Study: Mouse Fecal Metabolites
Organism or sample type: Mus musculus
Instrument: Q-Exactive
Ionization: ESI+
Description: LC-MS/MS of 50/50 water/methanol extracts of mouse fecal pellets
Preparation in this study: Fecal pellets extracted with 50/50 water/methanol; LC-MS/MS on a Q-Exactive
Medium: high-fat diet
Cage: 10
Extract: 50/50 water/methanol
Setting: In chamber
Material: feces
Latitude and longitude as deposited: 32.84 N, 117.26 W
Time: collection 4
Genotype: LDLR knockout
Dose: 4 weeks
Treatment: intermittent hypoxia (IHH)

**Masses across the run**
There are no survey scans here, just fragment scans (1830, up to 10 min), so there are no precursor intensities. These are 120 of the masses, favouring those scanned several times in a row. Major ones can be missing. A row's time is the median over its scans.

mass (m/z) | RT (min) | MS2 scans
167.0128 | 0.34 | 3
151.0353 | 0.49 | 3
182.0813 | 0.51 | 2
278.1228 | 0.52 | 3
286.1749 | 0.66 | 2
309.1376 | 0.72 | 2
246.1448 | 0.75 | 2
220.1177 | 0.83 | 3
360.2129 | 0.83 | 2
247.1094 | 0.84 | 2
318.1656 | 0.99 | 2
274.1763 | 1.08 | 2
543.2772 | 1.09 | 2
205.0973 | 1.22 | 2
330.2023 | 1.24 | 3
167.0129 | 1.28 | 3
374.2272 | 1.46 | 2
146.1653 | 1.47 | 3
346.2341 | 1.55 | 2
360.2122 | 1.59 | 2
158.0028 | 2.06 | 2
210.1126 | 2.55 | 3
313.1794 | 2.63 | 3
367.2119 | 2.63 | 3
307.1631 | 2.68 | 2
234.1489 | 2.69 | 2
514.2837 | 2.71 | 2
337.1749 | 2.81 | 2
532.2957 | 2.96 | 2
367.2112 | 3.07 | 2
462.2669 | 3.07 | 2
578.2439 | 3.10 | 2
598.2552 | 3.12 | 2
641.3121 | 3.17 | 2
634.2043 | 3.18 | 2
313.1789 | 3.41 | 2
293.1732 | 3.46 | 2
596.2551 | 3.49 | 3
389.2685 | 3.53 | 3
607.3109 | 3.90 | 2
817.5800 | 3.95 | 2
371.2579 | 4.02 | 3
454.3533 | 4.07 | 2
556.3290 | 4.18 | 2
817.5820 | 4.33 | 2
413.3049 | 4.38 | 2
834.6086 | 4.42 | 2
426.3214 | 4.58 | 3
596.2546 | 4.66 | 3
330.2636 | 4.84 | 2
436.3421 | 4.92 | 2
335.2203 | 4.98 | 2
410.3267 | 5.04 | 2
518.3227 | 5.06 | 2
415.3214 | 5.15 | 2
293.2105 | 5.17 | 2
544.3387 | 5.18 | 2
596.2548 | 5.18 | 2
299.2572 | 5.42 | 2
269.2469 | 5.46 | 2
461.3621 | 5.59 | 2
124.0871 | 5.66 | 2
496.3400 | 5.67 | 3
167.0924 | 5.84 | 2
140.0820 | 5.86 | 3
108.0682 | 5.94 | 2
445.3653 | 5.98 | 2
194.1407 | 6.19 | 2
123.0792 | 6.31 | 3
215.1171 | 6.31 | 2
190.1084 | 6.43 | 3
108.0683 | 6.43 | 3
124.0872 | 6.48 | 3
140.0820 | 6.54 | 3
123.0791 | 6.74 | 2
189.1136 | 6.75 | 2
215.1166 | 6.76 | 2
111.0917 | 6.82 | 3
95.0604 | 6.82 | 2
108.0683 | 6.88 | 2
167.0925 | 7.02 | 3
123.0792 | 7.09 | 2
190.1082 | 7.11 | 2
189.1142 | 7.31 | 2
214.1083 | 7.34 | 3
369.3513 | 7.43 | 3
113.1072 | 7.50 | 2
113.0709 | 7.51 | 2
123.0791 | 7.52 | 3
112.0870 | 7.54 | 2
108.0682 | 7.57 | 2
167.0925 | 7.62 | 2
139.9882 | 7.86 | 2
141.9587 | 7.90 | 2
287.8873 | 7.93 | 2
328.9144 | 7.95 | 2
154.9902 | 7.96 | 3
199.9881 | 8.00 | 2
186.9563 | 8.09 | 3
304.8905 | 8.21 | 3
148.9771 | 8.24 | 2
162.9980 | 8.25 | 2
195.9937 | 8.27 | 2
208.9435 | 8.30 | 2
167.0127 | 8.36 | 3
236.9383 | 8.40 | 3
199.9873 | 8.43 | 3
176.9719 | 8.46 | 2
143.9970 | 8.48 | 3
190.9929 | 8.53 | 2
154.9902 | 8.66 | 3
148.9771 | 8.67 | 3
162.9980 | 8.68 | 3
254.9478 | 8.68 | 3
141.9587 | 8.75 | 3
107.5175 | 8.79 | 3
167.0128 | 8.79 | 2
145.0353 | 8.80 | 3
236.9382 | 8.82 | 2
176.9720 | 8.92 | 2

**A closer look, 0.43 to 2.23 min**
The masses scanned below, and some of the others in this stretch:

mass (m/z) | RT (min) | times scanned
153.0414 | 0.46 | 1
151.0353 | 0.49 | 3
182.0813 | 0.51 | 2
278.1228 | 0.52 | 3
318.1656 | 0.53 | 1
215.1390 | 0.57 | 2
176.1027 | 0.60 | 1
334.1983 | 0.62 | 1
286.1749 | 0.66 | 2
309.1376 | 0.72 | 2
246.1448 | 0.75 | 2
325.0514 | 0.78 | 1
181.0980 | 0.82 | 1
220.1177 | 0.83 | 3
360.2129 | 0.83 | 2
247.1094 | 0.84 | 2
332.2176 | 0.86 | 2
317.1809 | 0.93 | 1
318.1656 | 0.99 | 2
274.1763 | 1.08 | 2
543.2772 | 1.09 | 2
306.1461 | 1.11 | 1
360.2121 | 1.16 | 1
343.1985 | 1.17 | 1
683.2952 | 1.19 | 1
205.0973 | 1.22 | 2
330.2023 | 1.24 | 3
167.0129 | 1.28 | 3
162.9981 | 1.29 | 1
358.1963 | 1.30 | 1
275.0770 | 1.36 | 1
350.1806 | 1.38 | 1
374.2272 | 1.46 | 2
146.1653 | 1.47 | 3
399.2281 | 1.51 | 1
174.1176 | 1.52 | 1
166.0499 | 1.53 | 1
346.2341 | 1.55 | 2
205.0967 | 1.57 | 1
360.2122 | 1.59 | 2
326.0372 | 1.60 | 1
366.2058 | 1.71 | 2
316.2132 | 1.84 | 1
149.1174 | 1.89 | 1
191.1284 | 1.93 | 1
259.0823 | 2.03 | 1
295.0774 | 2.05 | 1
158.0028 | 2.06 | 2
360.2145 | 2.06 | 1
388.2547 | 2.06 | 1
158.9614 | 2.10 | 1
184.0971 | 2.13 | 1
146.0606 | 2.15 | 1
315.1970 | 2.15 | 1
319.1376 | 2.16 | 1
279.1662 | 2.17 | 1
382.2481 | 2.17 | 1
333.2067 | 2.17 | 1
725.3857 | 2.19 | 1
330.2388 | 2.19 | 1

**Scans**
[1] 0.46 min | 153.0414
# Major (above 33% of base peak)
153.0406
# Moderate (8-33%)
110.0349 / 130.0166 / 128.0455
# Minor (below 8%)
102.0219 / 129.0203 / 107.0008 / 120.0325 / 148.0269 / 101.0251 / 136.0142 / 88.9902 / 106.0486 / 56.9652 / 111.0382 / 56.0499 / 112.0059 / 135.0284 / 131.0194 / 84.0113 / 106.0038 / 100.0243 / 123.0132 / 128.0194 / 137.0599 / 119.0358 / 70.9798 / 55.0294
Ion C5H5N4O2+, likely [M+H]+ of C5H4N4O2; structure open.

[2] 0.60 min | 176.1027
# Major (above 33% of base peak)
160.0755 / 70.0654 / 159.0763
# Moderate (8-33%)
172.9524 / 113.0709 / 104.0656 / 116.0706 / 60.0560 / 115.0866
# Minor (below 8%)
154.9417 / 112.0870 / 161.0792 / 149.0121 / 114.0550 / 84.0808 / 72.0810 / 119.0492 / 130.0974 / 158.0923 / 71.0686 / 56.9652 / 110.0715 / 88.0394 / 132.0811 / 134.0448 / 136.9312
Likely Citrulline, NC(=O)NCCCC(N)C(=O)O (C6H13N3O3, [M+H]+). Much of the strong signal is not assigned to this ion.

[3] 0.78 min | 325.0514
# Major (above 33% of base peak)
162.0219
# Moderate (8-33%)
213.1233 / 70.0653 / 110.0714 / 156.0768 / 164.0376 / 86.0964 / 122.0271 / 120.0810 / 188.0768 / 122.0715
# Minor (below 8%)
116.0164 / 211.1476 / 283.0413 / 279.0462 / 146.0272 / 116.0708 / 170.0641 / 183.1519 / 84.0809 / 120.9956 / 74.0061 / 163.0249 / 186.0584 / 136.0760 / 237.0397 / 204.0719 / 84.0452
Likely N,N'-Diacetyl-L-cystine, CC(=O)NC(CSSCC(NC(C)=O)C(=O)O)C(=O)O (C10H16N2O6S2, [M+H]+).
Possible structures for C10H16N2O6S2 [M+H]+ (probability):
- N,N'-Diacetyl-L-cystine, CC(=O)NC(CSSCC(NC(C)=O)C(=O)O)C(=O)O: 0.79
- CC(=O)NC(CSSCC(NC(C)=O)C(=O)O)OC=O: 0.06
- CC(=O)N(C(C)=O)C(CSSCC(N)C(=O)O)C(=O)O: 0.03
- other: 0.12
Peaks:
- 70.0653 C4H8N+
- 74.0061 C2H4NS+
- 84.0452 C4H6NO+
- 84.0809 C5H10N+
- 86.0964 C5H12N+
- 116.0164 C4H6NOS+
- 116.0708 C5H10NO2+
- 120.0810 C8H10N+
- 120.9956 C3H5O3S+
- 122.0271 C3H8NO2S+
- 136.0760 C8H10NO+ loss of C2H7NO5S2
- 146.0272 C5H8NO2S+ loss of C5H9NO4S
- 162.0219 C5H8NO3S+ loss of C5H9NO3S
- 164.0376 C5H10NO3S+ loss of C5H7NO3S
- 170.0641 C8H12NOS+ loss of C2H5NO5S
- 186.0584 C8H12NO2S+ loss of C2H5NO4S
- 213.1233 C10H17N2O3+ loss of O3S2
- 279.0462 C9H15N2O4S2+ loss of CH2O2
- 283.0413 C8H15N2O5S2+ loss of C2H2O

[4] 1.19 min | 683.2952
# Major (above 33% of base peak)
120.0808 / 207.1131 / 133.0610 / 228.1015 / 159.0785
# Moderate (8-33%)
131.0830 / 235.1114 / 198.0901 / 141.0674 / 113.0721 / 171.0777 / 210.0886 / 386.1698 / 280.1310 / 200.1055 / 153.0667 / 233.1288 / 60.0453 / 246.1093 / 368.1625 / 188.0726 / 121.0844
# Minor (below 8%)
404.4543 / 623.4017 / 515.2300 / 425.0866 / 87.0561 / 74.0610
Small ions: 120.0808 C8H10N+, 87.0561 C3H7N2O+, 74.0610 C3H8NO+, 60.0453 C2H6NO+. Often a marker: 120.0808 (phenylalanine immonium); isomers are possible. No confident formula. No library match.

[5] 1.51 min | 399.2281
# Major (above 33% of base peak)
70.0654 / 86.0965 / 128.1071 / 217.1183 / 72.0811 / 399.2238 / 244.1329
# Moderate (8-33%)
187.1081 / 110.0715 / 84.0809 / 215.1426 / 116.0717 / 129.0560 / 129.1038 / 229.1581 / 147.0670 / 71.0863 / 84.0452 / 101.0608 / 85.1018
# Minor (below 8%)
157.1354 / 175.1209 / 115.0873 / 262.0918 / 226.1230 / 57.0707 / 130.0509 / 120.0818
Small ions: 130.0509 C5H8NO3+, 120.0818 C8H10N+, 116.0717 C5H10NO2+, 115.0873 C5H11N2O+, 101.0608 C5H9O2+, 86.0965 C5H12N+, 85.1018 C6H13+, 84.0809 C5H10N+, 84.0452 C4H6NO+, 72.0811 C4H10N+, 71.0863 C5H11+, 70.0654 C4H8N+, 57.0707 C4H9+. Often a marker: 84.0809 (lysine or pipecolate immonium), 70.0654 (proline immonium); isomers are possible. Ranked ion formulas (unconfirmed): C23H31N2O4+, score 0.25. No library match.

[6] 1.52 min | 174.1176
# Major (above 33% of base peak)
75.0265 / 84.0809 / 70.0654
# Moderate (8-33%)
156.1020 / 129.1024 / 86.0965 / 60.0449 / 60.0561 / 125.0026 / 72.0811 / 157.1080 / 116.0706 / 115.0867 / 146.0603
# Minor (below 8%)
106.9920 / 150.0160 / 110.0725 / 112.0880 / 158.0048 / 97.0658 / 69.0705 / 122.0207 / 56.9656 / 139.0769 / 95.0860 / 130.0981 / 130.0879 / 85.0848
No confident formula. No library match.

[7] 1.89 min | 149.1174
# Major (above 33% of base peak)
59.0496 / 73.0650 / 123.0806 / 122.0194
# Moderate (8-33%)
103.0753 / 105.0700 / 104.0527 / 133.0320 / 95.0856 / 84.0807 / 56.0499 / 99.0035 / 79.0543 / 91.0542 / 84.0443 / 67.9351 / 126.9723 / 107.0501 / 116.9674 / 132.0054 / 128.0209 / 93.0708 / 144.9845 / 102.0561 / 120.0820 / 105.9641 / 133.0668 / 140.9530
Neutral losses: C2H6O to 103.0753, 3 H2O to 95.0856. Small ions: 84.0807 C5H10N+, 59.0496 C3H7O+. Often a marker: 84.0807 (lysine or pipecolate immonium); isomers are possible. No confident formula. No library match.

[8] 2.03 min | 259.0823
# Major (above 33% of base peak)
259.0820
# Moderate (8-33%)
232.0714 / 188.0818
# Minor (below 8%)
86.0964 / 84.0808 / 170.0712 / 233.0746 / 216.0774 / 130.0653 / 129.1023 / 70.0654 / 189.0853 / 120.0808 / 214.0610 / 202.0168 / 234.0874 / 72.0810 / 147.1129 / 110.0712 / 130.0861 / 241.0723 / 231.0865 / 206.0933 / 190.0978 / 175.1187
Ion C12H11N4O3+, likely [M+H]+ of C12H10N4O3; structure open.
Possible structures for C12H10N4O3 [M+H]+ (probability):
- 11-hydroxylumichrome, Cc1cc2nc3[nH]c(=O)[nH]c(=O)c3nc2cc1CO: 0.17
- 8-methoxy-7-methyl-1H-benzo[g]pteridine-2,4-dione, COc1cc2nc3[nH]c(=O)[nH]c(=O)c3nc2cc1C: 0.04
- 8-(hydroxymethyl)-7-methyl-1H-benzo[g]pteridine-2,4-dione, Cc1cc2nc3c(=O)[nH]c(=O)nc-3[nH]c2cc1CO (in silico): 0.03
- other: 0.76
Peaks:
- 130.0653 C9H8N+ loss of C3H3N3O3
- 170.0712 C10H8N3+ loss of C2H3NO3
- 188.0818 C10H10N3O+ loss of C2HNO2
- 214.0610 C11H8N3O2+ loss of CH3NO
- 216.0774 C11H10N3O2+ loss of HNCO
- 231.0865 C11H11N4O2+ loss of CO
- 232.0714 C11H10N3O3+ loss of HCN
- 241.0723 C12H9N4O2+ loss of H2O
- 259.0820 C12H11N4O3+ precursor

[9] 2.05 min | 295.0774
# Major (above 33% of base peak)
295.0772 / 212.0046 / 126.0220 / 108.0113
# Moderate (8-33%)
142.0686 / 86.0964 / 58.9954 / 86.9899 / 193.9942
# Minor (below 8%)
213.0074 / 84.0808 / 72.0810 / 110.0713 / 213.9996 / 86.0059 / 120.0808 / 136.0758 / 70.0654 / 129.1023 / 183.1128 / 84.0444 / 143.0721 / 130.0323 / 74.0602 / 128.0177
Ion C10H19N2O4S2+, likely [M+H]+ of C10H18N2O4S2; structure open.
Possible structures for C10H18N2O4S2 [M+H]+ (probability):
- CCC(C)C1=NC(C(=O)NCCS(=O)(=O)O)CS1: 0.48
- other: 0.52
Peaks:
- 58.9954 C2H3S+
- 72.0810 C4H10N+
- 84.0808 C5H10N+
- 86.0059 C3H4NS+
- 86.0964 C5H12N+
- 86.9899 C3H3OS+
- 108.0113 C2H6NO2S+ loss of C8H13NO2S
- 126.0220 C2H8NO3S+ loss of C8H11NOS
- 142.0686 C7H12NS+ loss of C3H7NO4S
- 193.9942 C5H8NO3S2+ loss of C5H11NO
- 212.0046 C5H10NO4S2+ loss of C5H9N
- 213.9996 C8H8NO2S2+
- 295.0772 C10H19N2O4S2+ precursor

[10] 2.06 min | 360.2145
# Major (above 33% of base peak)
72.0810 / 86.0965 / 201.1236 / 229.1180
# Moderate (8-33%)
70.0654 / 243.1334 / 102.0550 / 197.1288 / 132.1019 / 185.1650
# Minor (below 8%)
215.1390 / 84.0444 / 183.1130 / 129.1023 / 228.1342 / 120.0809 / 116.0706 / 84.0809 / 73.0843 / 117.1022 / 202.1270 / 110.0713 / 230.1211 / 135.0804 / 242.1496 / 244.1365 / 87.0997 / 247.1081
Ion C16H30N3O6+, likely [M+H]+ of C16H29N3O6; structure open.
Possible structures for C16H29N3O6 [M+H]+ (probability):
- Val-Glu-Ile, CCC(C)C(NC(=O)C(CCC(=O)O)NC(=O)C(N)C(C)C)C(=O)O: 0.07
- Glu-Val-Ile, CCC(C)C(NC(=O)C(NC(=O)C(N)CCC(=O)O)C(C)C)C(=O)O: 0.03
- other: 0.90
Peaks:
- 70.0654 C4H8N+
- 72.0810 C4H10N+
- 84.0444 C4H6NO+
- 84.0809 C5H10N+
- 86.0965 C5H12N+
- 102.0550 C4H8NO2+
- 110.0713 C5H8N3+
- 116.0706 C5H10NO2+
- 117.1022 C5H13N2O+
- 120.0809 C8H10N+
- 129.1023 C6H13N2O+
- 132.1019 C6H14NO2+
- 135.0804 C9H11O+
- 183.1130 C9H15N2O2+ loss of C7H15NO4
- 185.1650 C10H21N2O+ loss of C6H9NO5
- 197.1288 C10H17N2O2+ loss of C6H13NO4
- 201.1236 C9H17N2O3+ loss of C7H13NO3
- 215.1390 C10H19N2O3+ loss of C6H11NO3
- 228.1342 C10H18N3O3+ loss of C6H12O3
- 229.1180 C10H17N2O4+ loss of C6H13NO2
- 243.1334 C11H19N2O4+ loss of C5H11NO2

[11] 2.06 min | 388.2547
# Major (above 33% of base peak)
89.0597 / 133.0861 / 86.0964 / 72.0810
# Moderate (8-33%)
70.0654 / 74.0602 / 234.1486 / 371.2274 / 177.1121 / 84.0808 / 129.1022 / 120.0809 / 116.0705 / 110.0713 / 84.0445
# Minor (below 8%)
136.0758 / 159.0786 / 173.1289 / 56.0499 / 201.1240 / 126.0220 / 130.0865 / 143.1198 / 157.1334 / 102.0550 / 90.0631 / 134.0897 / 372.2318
Ion formula probably C16H38NO9+. The call may need more than this one scan.
Peaks:
- 89.0597 C4H9O2+
- 133.0861 C6H13O3+
- 177.1121 C8H17O4+
- 371.2274 C16H35O9+ loss of NH3

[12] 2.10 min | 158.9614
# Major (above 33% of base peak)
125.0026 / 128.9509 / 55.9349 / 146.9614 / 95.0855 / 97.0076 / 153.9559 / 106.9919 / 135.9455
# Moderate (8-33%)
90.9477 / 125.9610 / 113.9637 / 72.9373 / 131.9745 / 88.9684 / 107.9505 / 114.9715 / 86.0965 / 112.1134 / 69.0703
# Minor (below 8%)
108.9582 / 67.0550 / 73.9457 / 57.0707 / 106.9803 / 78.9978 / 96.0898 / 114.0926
Reads as salt cluster ion.

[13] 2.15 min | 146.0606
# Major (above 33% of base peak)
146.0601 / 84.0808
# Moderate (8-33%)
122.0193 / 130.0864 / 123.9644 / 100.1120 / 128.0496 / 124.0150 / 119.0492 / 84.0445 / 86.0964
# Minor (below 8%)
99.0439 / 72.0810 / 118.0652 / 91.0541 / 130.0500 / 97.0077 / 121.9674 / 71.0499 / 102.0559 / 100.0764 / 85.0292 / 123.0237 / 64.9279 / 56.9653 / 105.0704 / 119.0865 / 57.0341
Ion formula probably C9H8NO+. Much of the strong signal is not assigned to this ion.

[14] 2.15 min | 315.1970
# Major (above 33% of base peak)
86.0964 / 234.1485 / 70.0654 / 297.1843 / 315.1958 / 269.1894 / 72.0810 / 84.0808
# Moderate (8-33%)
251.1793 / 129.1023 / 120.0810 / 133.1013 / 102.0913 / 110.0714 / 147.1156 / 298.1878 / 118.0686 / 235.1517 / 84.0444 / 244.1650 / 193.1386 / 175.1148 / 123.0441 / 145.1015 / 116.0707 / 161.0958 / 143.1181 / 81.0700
Small ions: 145.1015 C11H13+, 133.1013 C10H13+, 86.0964 C5H12N+, 84.0808 C5H10N+, 84.0444 C4H6NO+, 81.0700 C6H9+, 72.0810 C4H10N+, 70.0654 C4H8N+. Often a marker: 86.0964 (leucine or isoleucine immonium), 84.0808 (lysine or pipecolate immonium), 70.0654 (proline immonium); isomers are possible. No confident formula. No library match.

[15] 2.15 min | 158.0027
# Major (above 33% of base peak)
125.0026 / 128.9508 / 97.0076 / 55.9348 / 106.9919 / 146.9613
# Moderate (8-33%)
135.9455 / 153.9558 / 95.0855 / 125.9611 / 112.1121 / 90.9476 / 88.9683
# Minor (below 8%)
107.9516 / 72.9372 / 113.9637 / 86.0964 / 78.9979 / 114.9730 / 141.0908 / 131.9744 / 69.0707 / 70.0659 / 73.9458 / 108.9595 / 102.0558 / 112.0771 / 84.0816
No confident formula. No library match.

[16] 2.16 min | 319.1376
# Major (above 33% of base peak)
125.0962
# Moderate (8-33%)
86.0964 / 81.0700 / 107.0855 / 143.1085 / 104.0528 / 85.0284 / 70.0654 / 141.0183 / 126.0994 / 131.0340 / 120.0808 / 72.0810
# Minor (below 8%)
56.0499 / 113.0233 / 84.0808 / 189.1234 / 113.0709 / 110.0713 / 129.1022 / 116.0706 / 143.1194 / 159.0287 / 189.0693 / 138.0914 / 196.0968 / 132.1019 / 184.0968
Small ions: 120.0808 C8H10N+, 116.0706 C5H10NO2+, 113.0709 C5H9N2O+, 113.0233 C5H5O3+, 107.0855 C8H11+, 86.0964 C5H12N+, 85.0284 C4H5O2+, 84.0808 C5H10N+, 81.0700 C6H9+, 72.0810 C4H10N+, 70.0654 C4H8N+, 56.0499 C3H6N+. Often a marker: 86.0964 (leucine or isoleucine immonium); isomers are possible. No confident formula. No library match.

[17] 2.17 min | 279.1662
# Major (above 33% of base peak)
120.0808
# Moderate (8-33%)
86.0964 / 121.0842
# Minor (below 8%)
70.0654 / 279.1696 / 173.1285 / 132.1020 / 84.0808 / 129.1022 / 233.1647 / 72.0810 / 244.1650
Small ions: 86.0964 C5H12N+, 70.0654 C4H8N+. Often a marker: 86.0964 (leucine or isoleucine immonium); isomers are possible. Ranked ion formulas (unconfirmed): C10H23N4O5+, score 0.38. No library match.

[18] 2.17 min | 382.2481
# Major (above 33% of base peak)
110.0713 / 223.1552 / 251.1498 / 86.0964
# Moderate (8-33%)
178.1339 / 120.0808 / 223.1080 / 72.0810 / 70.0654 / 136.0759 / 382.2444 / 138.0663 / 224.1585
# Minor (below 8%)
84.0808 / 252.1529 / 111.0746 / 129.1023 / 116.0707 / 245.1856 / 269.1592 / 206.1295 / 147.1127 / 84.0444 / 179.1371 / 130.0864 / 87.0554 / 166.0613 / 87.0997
Ion C18H32N5O4+, likely [M+H]+ of C18H31N5O4; structure open.
Peaks:
- 70.0654 C4H8N+
- 72.0810 C4H10N+
- 84.0808 C5H10N+
- 86.0964 C5H12N+
- 110.0713 C5H8N3+
- 116.0707 C5H10NO2+
- 120.0808 C8H10N+
- 129.1023 C6H13N2O+
- 136.0759 C8H10NO+
- 138.0663 C6H8N3O+
- 178.1339 C10H16N3+
- 223.1080 C11H15N2O3+ loss of C7H17N3O
- 223.1552 C11H19N4O+ loss of C7H13NO3
- 245.1856 C12H25N2O3+ loss of C6H7N3O
- 251.1498 C12H19N4O2+ loss of C6H13NO2
- 382.2444 C18H32N5O4+ precursor

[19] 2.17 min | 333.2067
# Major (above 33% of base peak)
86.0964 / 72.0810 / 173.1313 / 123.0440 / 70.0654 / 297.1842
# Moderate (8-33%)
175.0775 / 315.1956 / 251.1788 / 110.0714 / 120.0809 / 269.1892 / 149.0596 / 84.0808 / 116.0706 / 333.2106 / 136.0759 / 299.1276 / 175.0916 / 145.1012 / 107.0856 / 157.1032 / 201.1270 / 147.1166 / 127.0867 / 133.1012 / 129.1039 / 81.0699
Neutral losses: H2O to 315.1956. Small ions: 147.1166 C11H15+, 145.1012 C11H13+, 133.1012 C10H13+, 120.0809 C8H10N+, 116.0706 C5H10NO2+, 107.0856 C8H11+, 86.0964 C5H12N+, 84.0808 C5H10N+, 81.0699 C6H9+, 72.0810 C4H10N+, 70.0654 C4H8N+. Often a marker: 120.0809 (phenylalanine immonium), 86.0964 (leucine or isoleucine immonium), 84.0808 (lysine or pipecolate immonium); isomers are possible. No confident formula. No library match.

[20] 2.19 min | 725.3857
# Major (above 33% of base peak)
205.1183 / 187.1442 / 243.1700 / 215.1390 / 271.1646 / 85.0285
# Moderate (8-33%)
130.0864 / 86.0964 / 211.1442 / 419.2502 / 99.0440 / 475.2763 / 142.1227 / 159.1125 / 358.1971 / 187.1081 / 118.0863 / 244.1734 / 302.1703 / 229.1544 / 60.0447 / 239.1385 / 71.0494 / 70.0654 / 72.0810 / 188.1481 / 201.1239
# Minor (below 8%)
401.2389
Small ions: 118.0863 C5H12NO2+, 86.0964 C5H12N+, 85.0285 C4H5O2+, 72.0810 C4H10N+, 70.0654 C4H8N+, 60.0447 C2H6NO+. Often a marker: 86.0964 (leucine or isoleucine immonium); isomers are possible. No confident formula. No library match.

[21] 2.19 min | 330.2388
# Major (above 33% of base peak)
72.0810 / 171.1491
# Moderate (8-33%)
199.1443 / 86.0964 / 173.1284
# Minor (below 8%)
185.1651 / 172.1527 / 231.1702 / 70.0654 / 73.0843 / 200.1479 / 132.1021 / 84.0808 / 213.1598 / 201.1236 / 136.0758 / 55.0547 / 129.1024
Ion C16H32N3O4+, likely [M+H]+ of C16H31N3O4; structure open.
Possible structures for C16H31N3O4 [M+H]+ (probability):
- Val-Val-Leu, CC(C)CC(NC(=O)C(NC(=O)C(N)C(C)C)C(C)C)C(=O)O: 0.29
- Val-Val-Ile, CCC(C)C(NC(=O)C(NC(=O)C(N)C(C)C)C(C)C)C(=O)O: 0.18
- other: 0.53
Peaks:
- 70.0654 C4H8N+
- 72.0810 C4H10N+
- 86.0964 C5H12N+
- 171.1491 C9H19N2O+ loss of C7H13NO3
- 173.1284 C8H17N2O2+ loss of C8H15NO2
- 185.1651 C10H21N2O+ loss of C6H11NO3
- 199.1443 C10H19N2O2+ loss of C6H13NO2
- 231.1702 C11H23N2O3+ loss of C5H9NO

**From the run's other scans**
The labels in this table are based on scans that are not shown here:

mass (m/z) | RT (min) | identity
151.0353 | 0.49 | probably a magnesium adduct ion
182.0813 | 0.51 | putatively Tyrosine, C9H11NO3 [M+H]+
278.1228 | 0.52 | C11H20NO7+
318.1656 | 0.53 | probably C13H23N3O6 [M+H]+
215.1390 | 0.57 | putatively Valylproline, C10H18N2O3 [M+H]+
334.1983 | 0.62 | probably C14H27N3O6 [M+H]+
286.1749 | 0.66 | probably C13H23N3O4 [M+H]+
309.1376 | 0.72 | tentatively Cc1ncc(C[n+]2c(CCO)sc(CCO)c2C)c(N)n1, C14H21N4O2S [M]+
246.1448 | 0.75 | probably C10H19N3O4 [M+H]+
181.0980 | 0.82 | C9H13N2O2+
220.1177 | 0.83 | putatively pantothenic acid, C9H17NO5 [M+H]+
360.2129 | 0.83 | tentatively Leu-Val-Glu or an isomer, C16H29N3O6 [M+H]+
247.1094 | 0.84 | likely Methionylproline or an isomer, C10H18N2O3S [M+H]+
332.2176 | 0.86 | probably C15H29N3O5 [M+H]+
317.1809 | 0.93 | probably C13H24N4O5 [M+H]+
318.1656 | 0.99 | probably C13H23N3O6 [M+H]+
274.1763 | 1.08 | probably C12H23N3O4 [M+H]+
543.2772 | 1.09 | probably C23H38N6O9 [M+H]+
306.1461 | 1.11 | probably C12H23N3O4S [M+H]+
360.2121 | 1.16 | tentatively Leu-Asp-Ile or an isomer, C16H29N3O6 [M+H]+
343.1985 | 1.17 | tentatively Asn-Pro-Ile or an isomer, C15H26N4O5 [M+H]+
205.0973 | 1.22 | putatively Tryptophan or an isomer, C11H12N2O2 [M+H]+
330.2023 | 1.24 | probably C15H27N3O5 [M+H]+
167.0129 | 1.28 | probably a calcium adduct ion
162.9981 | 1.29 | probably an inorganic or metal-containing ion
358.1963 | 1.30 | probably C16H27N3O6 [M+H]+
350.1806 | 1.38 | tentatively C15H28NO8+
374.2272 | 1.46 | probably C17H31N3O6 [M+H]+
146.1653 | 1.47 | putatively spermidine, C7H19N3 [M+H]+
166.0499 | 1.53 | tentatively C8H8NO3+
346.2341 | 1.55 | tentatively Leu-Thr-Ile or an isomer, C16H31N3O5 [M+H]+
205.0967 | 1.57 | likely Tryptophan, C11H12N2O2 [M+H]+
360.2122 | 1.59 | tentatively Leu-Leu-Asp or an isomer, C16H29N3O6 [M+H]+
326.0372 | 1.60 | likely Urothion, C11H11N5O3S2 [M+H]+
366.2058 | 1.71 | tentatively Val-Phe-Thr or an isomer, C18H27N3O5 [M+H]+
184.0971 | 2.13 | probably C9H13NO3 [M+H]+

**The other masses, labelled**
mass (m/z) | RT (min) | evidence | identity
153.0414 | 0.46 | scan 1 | probably C5H4N4O2 [M+H]+
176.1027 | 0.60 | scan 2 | likely Citrulline, C6H13N3O3 [M+H]+ (the spectrum may be mixed)
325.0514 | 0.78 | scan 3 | likely N,N'-Diacetyl-L-cystine, C10H16N2O6S2 [M+H]+
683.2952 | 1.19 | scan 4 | unknown
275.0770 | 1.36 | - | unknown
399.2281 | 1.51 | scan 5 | unknown
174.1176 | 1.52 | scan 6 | unknown
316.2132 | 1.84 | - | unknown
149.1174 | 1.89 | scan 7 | unknown
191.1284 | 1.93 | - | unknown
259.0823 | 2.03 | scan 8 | probably C12H10N4O3 [M+H]+
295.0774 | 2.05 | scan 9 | probably C10H18N2O4S2 [M+H]+
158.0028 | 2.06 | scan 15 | unknown
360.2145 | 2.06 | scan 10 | probably C16H29N3O6 [M+H]+
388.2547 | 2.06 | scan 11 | tentatively C16H38NO9+
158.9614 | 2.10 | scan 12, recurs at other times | probably a salt cluster ion (perhaps background, or a peak's tail)
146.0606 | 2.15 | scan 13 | tentatively C9H8NO+ (the spectrum may be mixed)
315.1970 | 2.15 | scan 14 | unknown
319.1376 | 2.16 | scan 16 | unknown
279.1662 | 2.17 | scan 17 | unknown
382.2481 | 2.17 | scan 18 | probably C18H31N5O4 [M+H]+
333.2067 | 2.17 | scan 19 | unknown
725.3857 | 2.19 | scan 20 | unknown
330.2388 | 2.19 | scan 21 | probably C16H31N3O4 [M+H]+